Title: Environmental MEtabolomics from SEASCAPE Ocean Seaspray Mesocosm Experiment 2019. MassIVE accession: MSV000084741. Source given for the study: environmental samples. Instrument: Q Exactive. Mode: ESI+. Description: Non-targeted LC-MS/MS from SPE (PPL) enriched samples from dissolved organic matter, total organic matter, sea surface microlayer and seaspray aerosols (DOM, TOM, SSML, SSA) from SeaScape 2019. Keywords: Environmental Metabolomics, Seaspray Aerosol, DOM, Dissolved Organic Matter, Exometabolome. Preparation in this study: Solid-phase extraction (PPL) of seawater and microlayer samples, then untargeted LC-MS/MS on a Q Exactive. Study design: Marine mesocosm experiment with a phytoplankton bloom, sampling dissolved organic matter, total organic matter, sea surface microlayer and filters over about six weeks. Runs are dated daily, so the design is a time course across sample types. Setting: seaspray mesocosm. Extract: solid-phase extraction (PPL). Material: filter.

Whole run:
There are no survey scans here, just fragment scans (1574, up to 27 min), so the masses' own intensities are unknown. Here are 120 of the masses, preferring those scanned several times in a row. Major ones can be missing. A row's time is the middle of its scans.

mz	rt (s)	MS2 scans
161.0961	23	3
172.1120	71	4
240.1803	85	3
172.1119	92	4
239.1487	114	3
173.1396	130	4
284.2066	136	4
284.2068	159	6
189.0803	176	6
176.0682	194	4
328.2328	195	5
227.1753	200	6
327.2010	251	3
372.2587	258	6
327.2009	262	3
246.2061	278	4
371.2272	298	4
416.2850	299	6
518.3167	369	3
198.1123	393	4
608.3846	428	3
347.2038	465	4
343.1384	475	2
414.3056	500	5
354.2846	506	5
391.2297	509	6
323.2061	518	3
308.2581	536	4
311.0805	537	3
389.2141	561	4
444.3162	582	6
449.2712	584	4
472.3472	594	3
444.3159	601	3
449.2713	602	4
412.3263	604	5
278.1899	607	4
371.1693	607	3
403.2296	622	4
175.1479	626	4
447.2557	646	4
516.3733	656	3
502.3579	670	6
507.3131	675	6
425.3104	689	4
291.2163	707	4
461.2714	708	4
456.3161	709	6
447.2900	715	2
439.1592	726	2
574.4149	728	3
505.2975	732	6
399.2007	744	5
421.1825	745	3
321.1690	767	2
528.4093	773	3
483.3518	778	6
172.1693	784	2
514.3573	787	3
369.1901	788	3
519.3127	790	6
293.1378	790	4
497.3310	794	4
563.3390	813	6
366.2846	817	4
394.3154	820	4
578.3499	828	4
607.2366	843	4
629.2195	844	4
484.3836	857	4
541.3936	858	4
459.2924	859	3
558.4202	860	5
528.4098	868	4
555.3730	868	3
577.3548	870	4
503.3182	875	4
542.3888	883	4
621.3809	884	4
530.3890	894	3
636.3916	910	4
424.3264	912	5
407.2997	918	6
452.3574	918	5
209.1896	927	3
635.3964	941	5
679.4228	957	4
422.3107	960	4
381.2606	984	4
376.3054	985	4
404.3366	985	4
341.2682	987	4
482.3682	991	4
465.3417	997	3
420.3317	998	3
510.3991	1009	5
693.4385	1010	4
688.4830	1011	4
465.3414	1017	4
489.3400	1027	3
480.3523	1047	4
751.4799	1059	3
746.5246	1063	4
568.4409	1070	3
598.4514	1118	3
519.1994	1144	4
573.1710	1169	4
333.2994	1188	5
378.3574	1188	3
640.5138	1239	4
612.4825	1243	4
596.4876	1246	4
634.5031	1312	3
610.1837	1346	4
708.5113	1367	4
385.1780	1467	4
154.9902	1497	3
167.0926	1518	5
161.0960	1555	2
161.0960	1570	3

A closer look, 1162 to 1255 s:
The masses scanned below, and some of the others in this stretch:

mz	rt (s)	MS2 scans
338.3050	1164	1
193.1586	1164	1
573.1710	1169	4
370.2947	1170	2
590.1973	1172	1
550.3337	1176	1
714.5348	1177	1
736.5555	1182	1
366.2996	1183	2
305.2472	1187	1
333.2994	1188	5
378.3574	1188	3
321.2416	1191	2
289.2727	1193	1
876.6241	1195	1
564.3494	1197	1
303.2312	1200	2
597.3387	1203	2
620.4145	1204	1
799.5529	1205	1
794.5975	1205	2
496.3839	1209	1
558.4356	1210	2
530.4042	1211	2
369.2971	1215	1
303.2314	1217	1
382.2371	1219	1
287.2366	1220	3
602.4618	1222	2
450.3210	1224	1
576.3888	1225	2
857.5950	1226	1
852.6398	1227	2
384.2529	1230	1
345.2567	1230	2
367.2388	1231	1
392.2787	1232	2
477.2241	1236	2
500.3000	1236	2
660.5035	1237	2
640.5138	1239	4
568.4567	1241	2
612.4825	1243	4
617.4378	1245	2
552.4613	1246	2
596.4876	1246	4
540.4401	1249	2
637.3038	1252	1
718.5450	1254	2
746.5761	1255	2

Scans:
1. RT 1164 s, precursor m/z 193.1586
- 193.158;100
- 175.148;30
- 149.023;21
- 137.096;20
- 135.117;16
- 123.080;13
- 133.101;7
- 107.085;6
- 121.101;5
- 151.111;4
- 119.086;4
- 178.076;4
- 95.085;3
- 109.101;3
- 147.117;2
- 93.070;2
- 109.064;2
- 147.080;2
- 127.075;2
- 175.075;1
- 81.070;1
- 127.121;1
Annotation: C13H21O+; most likely C13H20O as [M+H]+. No structure assigned.
Ranked candidates for C13H20O [M+H]+:
beta-ionone, CC(=O)C=CC1=C(C)CCCC1(C)C 0.26
other 0.74
Assigned peaks:
m/z 193.158 precursor
m/z 175.148 C13H19+ (loss of H2O)
m/z 151.111 C10H15O+ (loss of C3H6)
m/z 147.117 C11H15+ (loss of C2H6O)
m/z 137.096 C9H13O+ (loss of C4H8)
m/z 135.117 C10H15+ (loss of C3H6O)
m/z 133.101 C10H13+ (loss of C3H8O)
m/z 123.080 C8H11O+ (loss of C5H10)
m/z 121.101 C9H13+ (loss of C4H8O)
m/z 119.086 C9H11+ (loss of C4H10O)
m/z 109.101 C8H13+ (loss of C5H8O)
m/z 109.064 C7H9O+ (loss of C6H12)
m/z 107.085 C8H11+ (loss of C5H10O)
m/z 95.085 C7H11+ (loss of C6H10O)
m/z 93.070 C7H9+

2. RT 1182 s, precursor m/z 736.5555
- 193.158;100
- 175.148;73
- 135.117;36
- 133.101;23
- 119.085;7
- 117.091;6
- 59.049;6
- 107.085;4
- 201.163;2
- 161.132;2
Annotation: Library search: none. Formula candidates: C39H78NO11+ 0.73. If C39H78NO11+: fragments: 193.158 C13H21O+, 175.148 C13H19+, 135.117 C10H15+, 133.101 C10H13+, 119.085 C9H11+, 117.091 C6H13O2+, 107.085 C8H11+, 59.049 C3H7O+.

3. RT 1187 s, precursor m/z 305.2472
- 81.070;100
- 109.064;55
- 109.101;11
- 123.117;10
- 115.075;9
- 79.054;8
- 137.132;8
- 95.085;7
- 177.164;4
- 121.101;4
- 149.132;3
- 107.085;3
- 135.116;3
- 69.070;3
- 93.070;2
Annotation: The ion is C20H33O2+.
Assigned peaks:
m/z 177.164 C13H21+
m/z 137.132 C10H17+
m/z 123.117 C9H15+
m/z 121.101 C9H13+
m/z 115.075 C6H11O2+
m/z 109.101 C8H13+
m/z 109.064 C7H9O+
m/z 95.085 C7H11+
m/z 81.070 C6H9+
m/z 79.054 C6H7+

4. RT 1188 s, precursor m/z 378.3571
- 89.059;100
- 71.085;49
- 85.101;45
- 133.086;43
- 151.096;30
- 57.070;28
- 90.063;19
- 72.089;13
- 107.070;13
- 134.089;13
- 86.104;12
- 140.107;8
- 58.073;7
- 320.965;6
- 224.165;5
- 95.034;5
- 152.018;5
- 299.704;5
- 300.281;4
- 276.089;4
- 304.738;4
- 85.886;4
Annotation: C21H48NO4+; most likely C21H44O4 as [M+NH4]+. No structure assigned. Class: Organooxygen compounds.
Ranked candidates for C21H44O4 [M+NH4]+:
2-[2-(2-pentadecoxyethoxy)ethoxy]ethanol, CCCCCCCCCCCCCCCOCCOCCOCCO 0.51
other 0.49
Assigned peaks:
m/z 151.096 C6H15O4+
m/z 107.070 C4H11O3+
m/z 95.034 C2H7O4+
m/z 85.101 C6H13+
m/z 71.085 C5H11+
m/z 57.070 C4H9+

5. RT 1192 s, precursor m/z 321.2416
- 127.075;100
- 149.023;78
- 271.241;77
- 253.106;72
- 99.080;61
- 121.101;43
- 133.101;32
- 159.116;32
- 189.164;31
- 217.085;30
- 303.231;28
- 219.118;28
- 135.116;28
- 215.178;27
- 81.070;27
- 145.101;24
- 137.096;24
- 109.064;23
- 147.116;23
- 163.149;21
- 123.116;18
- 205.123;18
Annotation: The ion is C20H33O3+.
Assigned peaks:
m/z 303.231 C20H31O2+ (loss of H2O)
m/z 215.178 C16H23+
m/z 205.123 C13H17O2+
m/z 189.164 C14H21+
m/z 159.116 C12H15+
m/z 147.116 C11H15+
m/z 145.101 C11H13+
m/z 137.096 C9H13O+
m/z 135.116 C10H15+
m/z 133.101 C10H13+
m/z 127.075 C7H11O2+
m/z 123.116 C9H15+
m/z 121.101 C9H13+
m/z 109.064 C7H9O+
m/z 99.080 C6H11O+
m/z 81.070 C6H9+

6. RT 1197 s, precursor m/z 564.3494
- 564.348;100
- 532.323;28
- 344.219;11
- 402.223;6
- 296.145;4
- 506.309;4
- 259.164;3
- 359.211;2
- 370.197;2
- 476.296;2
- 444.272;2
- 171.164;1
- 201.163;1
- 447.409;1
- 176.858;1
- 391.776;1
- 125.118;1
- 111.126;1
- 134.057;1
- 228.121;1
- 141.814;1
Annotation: C29H51NNaO8+; most likely C29H51NO8 as [M+Na]+. No structure assigned.
Assigned peaks:
m/z 564.348 precursor
m/z 532.323 C28H47NNaO7+ (loss of CH4O)
m/z 476.296 C25H43NNaO6+ (loss of C4H8O2)
m/z 402.223 C21H33NNaO5+
m/z 344.219 C19H31NNaO3+

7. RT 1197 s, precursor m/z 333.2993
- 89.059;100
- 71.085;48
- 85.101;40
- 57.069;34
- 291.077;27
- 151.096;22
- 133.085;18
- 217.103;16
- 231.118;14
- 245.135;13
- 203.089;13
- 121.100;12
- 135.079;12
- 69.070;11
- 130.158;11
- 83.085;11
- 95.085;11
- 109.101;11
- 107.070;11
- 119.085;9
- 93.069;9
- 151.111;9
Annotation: C19H41O4+; most likely C19H40O4 as [M+H]+. No structure assigned. Class: Organooxygen compounds.
Ranked candidates for C19H40O4 [M+H]+:
2-[2-(2-tridecoxyethoxy)ethoxy]ethanol, CCCCCCCCCCCCCOCCOCCOCCO 0.27
2-[2-[2-(11-methyldodecoxy)ethoxy]ethoxy]ethanol, CC(C)CCCCCCCCCCOCCOCCOCCO 0.13
other 0.60
Assigned peaks:
m/z 151.111 C10H15O+
m/z 151.096 C6H15O4+
m/z 121.100 C9H13+
m/z 119.085 C9H11+
m/z 109.101 C8H13+
m/z 107.070 C4H11O3+
m/z 95.085 C7H11+
m/z 93.069 C7H9+
m/z 85.101 C6H13+
m/z 83.085 C6H11+
m/z 71.085 C5H11+
m/z 69.070 C5H9+
m/z 57.069 C4H9+

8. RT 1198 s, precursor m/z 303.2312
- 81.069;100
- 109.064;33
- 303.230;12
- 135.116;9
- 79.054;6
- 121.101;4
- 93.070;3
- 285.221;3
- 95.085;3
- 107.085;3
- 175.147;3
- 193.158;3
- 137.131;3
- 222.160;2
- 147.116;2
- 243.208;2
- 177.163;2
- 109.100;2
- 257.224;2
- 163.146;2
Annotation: The ion is C20H31O2+.
Assigned peaks:
m/z 303.230 precursor
m/z 135.116 C10H15+
m/z 109.064 C7H9O+
m/z 81.069 C6H9+
m/z 79.054 C6H7+

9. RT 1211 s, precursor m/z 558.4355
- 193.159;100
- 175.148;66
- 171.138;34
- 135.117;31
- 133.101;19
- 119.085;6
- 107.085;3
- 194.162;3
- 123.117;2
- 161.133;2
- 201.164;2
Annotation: Ion formula probably C31H60NO7+.
Assigned peaks:
m/z 193.159 C13H21O+
m/z 175.148 C13H19+
m/z 171.138 C10H19O2+
m/z 135.117 C10H15+
m/z 133.101 C10H13+
m/z 119.085 C9H11+

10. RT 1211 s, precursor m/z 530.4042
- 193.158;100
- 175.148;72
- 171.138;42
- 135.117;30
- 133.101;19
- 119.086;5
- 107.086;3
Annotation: Formula only (level 4): ion C29H56NO7+; adduct uncertain.
Assigned peaks:
m/z 193.158 C13H21O+
m/z 175.148 C13H19+
m/z 171.138 C10H19O2+
m/z 135.117 C10H15+
m/z 133.101 C10H13+
m/z 119.086 C9H11+

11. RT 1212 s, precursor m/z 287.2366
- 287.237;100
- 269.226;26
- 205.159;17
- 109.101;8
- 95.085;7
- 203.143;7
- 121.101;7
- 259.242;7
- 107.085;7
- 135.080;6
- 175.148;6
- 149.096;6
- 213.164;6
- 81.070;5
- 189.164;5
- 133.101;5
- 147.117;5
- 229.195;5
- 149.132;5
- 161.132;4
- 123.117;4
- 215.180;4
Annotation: The ion is C20H31O+.
Assigned peaks:
m/z 287.237 precursor
m/z 269.226 C20H29+ (loss of H2O)
m/z 259.242 C19H31+ (loss of CO)
m/z 229.195 C17H25+ (loss of C3H6O)
m/z 213.164 C16H21+ (loss of C4H10O)
m/z 205.159 C14H21O+ (loss of C6H10)
m/z 203.143 C14H19O+ (loss of C6H12)
m/z 189.164 C14H21+ (loss of C6H10O)
m/z 175.148 C13H19+
m/z 161.132 C12H17+
m/z 149.132 C11H17+
m/z 149.096 C10H13O+
m/z 147.117 C11H15+
m/z 135.080 C9H11O+
m/z 133.101 C10H13+
m/z 123.117 C9H15+
m/z 121.101 C9H13+
m/z 109.101 C8H13+
m/z 107.085 C8H11+
m/z 95.085 C7H11+
m/z 81.070 C6H9+

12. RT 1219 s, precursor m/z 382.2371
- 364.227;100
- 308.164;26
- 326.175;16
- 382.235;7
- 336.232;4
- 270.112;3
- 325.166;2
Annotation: C24H32NO3+; most likely C24H31NO3 as [M+H]+. No structure assigned.
Ranked candidates for C24H31NO3 [M+H]+:
CC(C)=CC1CC(C)C2CCC(C)c3c2c1c(C)c1nc(CCC(=O)O)oc31 0.25
other 0.75
Assigned peaks:
m/z 382.235 precursor
m/z 364.227 C24H30NO2+ (loss of H2O)
m/z 326.175 C20H24NO3+ (loss of C4H8)
m/z 308.164 C20H22NO2+ (loss of C4H10O)

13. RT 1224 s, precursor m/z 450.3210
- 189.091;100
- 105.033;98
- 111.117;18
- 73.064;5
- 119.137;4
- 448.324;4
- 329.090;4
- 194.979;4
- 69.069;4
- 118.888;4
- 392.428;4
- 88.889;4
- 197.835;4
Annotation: The ion is C26H44NO5+.
Assigned peaks:
m/z 189.091 C12H13O2+
m/z 111.117 C8H15+
m/z 105.033 C7H5O+
m/z 73.064 C4H9O+

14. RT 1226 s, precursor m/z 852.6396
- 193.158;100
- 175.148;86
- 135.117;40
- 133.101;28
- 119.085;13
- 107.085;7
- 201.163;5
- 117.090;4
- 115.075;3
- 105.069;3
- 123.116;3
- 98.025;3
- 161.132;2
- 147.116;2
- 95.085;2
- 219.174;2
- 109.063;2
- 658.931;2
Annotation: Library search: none. No formula scored well. Small ions: 135.117 C10H15+, 133.101 C10H13+, 119.085 C9H11+.

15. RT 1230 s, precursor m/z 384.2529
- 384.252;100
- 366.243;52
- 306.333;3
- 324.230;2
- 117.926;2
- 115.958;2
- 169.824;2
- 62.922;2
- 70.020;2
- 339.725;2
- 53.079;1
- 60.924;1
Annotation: The ion is C24H34NO3+.
Ranked candidates:
Aspergillin PZ, CC1=CC2C3C(CC(=O)C24C(=O)NC(CC(C)C)C4C1C)C1OC3(C)CCC1O as [M+H-H2O]+ 0.17
Trichoderone A, CC1=C2C3=CC4(C)OC5(CC(C)C)NC(=O)C3(C(=O)CC2CCCC1)C5C4C as [M+H]+ 0.06
other 0.77
Assigned peaks:
m/z 384.252 precursor
m/z 366.243 C24H32NO2+ (loss of H2O)

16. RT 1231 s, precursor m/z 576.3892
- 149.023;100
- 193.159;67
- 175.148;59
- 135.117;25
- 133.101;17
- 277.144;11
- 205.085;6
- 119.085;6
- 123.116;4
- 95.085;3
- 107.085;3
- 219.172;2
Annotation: The ion is C33H54NO7+.
Assigned peaks:
m/z 205.085 C12H13O3+
m/z 193.159 C13H21O+
m/z 175.148 C13H19+
m/z 149.023 C8H5O3+
m/z 135.117 C10H15+
m/z 133.101 C10H13+
m/z 119.085 C9H11+

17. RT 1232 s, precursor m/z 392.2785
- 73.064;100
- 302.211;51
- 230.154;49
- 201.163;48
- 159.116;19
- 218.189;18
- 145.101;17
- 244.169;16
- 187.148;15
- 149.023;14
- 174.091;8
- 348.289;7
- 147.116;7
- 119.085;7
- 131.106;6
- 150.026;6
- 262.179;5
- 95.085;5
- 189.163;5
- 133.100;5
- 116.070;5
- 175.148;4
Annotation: Ion formula probably C23H38NO4+.
Assigned peaks:
m/z 348.289 C22H38NO2+ (loss of CO2)
m/z 302.211 C19H28NO2+ (loss of C4H10O2)
m/z 262.179 C16H24NO2+
m/z 244.169 C16H22NO+
m/z 230.154 C15H20NO+
m/z 218.189 C15H24N+
m/z 201.163 C15H21+
m/z 189.163 C14H21+
m/z 187.148 C14H19+
m/z 174.091 C11H12NO+
m/z 159.116 C12H15+
m/z 149.023 C8H5O3+
m/z 147.116 C11H15+
m/z 145.101 C11H13+
m/z 133.100 C10H13+
m/z 131.106 C7H15O2+
m/z 119.085 C9H11+
m/z 116.070 C5H10NO2+
m/z 95.085 C7H11+
m/z 73.064 C4H9O+

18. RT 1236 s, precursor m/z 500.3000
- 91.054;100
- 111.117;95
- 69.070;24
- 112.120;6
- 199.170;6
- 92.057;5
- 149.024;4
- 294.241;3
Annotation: The ion is C29H42NO6+. Class: Benzene and substituted derivatives.
Assigned peaks:
m/z 199.170 C12H23O2+
m/z 149.024 C8H5O3+
m/z 111.117 C8H15+
m/z 91.054 C7H7+
m/z 69.070 C5H9+

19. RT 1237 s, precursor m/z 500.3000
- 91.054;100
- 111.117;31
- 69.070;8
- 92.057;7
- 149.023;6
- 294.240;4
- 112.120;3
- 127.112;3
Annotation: The ion is C29H42NO6+. Class: Benzene and substituted derivatives.
Assigned peaks:
m/z 149.023 C8H5O3+
m/z 111.117 C8H15+
m/z 91.054 C7H7+
m/z 69.070 C5H9+

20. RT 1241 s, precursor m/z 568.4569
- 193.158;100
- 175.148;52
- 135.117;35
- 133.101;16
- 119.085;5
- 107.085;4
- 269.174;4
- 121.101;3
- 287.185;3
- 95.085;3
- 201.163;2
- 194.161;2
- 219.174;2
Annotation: C33H62NO6+; most likely C33H58O6 as [M+NH4]+. No structure assigned.
Assigned peaks:
m/z 193.158 C13H21O+
m/z 175.148 C13H19+
m/z 135.117 C10H15+
m/z 133.101 C10H13+
m/z 119.085 C9H11+

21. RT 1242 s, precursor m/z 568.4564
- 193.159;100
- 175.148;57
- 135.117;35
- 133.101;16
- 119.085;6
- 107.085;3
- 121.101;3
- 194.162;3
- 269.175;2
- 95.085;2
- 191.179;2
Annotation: C33H62NO6+; most likely C33H58O6 as [M+NH4]+. No structure assigned.
Assigned peaks:
m/z 193.159 C13H21O+
m/z 175.148 C13H19+
m/z 135.117 C10H15+
m/z 133.101 C10H13+
m/z 119.085 C9H11+

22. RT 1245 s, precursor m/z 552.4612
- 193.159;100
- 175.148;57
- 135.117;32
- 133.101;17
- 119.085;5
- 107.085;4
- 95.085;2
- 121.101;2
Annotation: C33H62NO5+; most likely C33H58O5 as [M+NH4]+. No structure assigned.
Assigned peaks:
m/z 193.159 C13H21O+
m/z 175.148 C13H19+
m/z 135.117 C10H15+
m/z 133.101 C10H13+
m/z 119.085 C9H11+

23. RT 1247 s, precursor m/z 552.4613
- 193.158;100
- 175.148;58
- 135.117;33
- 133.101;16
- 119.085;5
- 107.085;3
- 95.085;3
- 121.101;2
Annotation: Ion formula probably C33H62NO5+.
Assigned peaks:
m/z 193.158 C13H21O+
m/z 175.148 C13H19+
m/z 135.117 C10H15+
m/z 133.101 C10H13+
m/z 119.085 C9H11+

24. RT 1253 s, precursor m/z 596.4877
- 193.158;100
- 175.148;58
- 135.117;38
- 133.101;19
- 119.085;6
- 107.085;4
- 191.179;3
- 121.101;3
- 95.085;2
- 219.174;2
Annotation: C35H66NO6+; most likely C35H62O6 as [M+NH4]+. No structure assigned.
Assigned peaks:
m/z 193.158 C13H21O+
m/z 175.148 C13H19+
m/z 135.117 C10H15+
m/z 133.101 C10H13+
m/z 119.085 C9H11+

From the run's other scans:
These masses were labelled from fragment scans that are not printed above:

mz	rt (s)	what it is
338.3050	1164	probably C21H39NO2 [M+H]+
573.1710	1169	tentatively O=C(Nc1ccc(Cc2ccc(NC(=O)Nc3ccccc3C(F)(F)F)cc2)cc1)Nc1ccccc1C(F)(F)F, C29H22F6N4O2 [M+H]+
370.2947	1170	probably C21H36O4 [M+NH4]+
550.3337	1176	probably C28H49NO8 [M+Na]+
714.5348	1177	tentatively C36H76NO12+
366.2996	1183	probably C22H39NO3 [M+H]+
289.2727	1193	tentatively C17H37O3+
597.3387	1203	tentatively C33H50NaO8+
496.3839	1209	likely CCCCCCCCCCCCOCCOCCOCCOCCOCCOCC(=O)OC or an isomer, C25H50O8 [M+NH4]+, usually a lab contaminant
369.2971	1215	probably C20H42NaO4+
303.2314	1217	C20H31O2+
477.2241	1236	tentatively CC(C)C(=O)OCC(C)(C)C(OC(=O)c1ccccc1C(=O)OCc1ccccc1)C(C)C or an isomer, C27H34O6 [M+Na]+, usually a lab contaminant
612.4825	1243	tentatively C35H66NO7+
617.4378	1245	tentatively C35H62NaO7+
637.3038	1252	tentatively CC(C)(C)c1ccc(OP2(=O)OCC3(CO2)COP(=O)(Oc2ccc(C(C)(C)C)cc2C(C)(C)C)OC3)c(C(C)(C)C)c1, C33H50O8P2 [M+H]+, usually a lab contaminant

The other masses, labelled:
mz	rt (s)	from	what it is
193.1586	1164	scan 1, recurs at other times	probably C13H20O [M+H]+ (perhaps background, or a peak's tail)
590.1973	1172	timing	probably [M+NH4]+ of the molecule that gives 573.1710 (C29H22F6N4O2)
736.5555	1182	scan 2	unlabelled
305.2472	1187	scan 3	C20H33O2+
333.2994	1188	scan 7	probably C19H40O4 [M+H]+
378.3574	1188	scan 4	probably C21H44O4 [M+NH4]+
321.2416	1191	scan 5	C20H33O3+
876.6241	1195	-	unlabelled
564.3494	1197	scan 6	probably C29H51NO8 [M+Na]+
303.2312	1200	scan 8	C20H31O2+
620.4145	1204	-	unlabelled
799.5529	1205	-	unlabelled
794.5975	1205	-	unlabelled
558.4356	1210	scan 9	tentatively C31H60NO7+
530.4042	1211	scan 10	C29H56NO7+
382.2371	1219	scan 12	probably C24H31NO3 [M+H]+
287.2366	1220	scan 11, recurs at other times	C20H31O+ (perhaps background, or a peak's tail)
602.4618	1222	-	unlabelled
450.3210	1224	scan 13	C26H44NO5+
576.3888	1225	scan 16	C33H54NO7+
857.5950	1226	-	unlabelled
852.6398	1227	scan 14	unlabelled
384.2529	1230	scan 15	C24H34NO3+
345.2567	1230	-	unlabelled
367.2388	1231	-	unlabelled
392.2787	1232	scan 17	tentatively C23H38NO4+
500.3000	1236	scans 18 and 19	C29H42NO6+
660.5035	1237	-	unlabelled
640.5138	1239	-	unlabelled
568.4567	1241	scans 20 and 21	probably C33H58O6 [M+NH4]+
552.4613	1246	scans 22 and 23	probably C33H58O5 [M+NH4]+
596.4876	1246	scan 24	probably C35H62O6 [M+NH4]+
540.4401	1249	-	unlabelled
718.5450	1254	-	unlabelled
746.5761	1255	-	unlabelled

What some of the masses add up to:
- At 1169 s, 2 masses probably come from one molecule, tentatively O=C(Nc1ccc(Cc2ccc(NC(=O)Nc3ccccc3C(F)(F)F)cc2)cc1)Nc1ccccc1C(F)(F)F (C29H22F6N4O2): 573.1710 [M+H]+ and 590.1973 [M+NH4]+.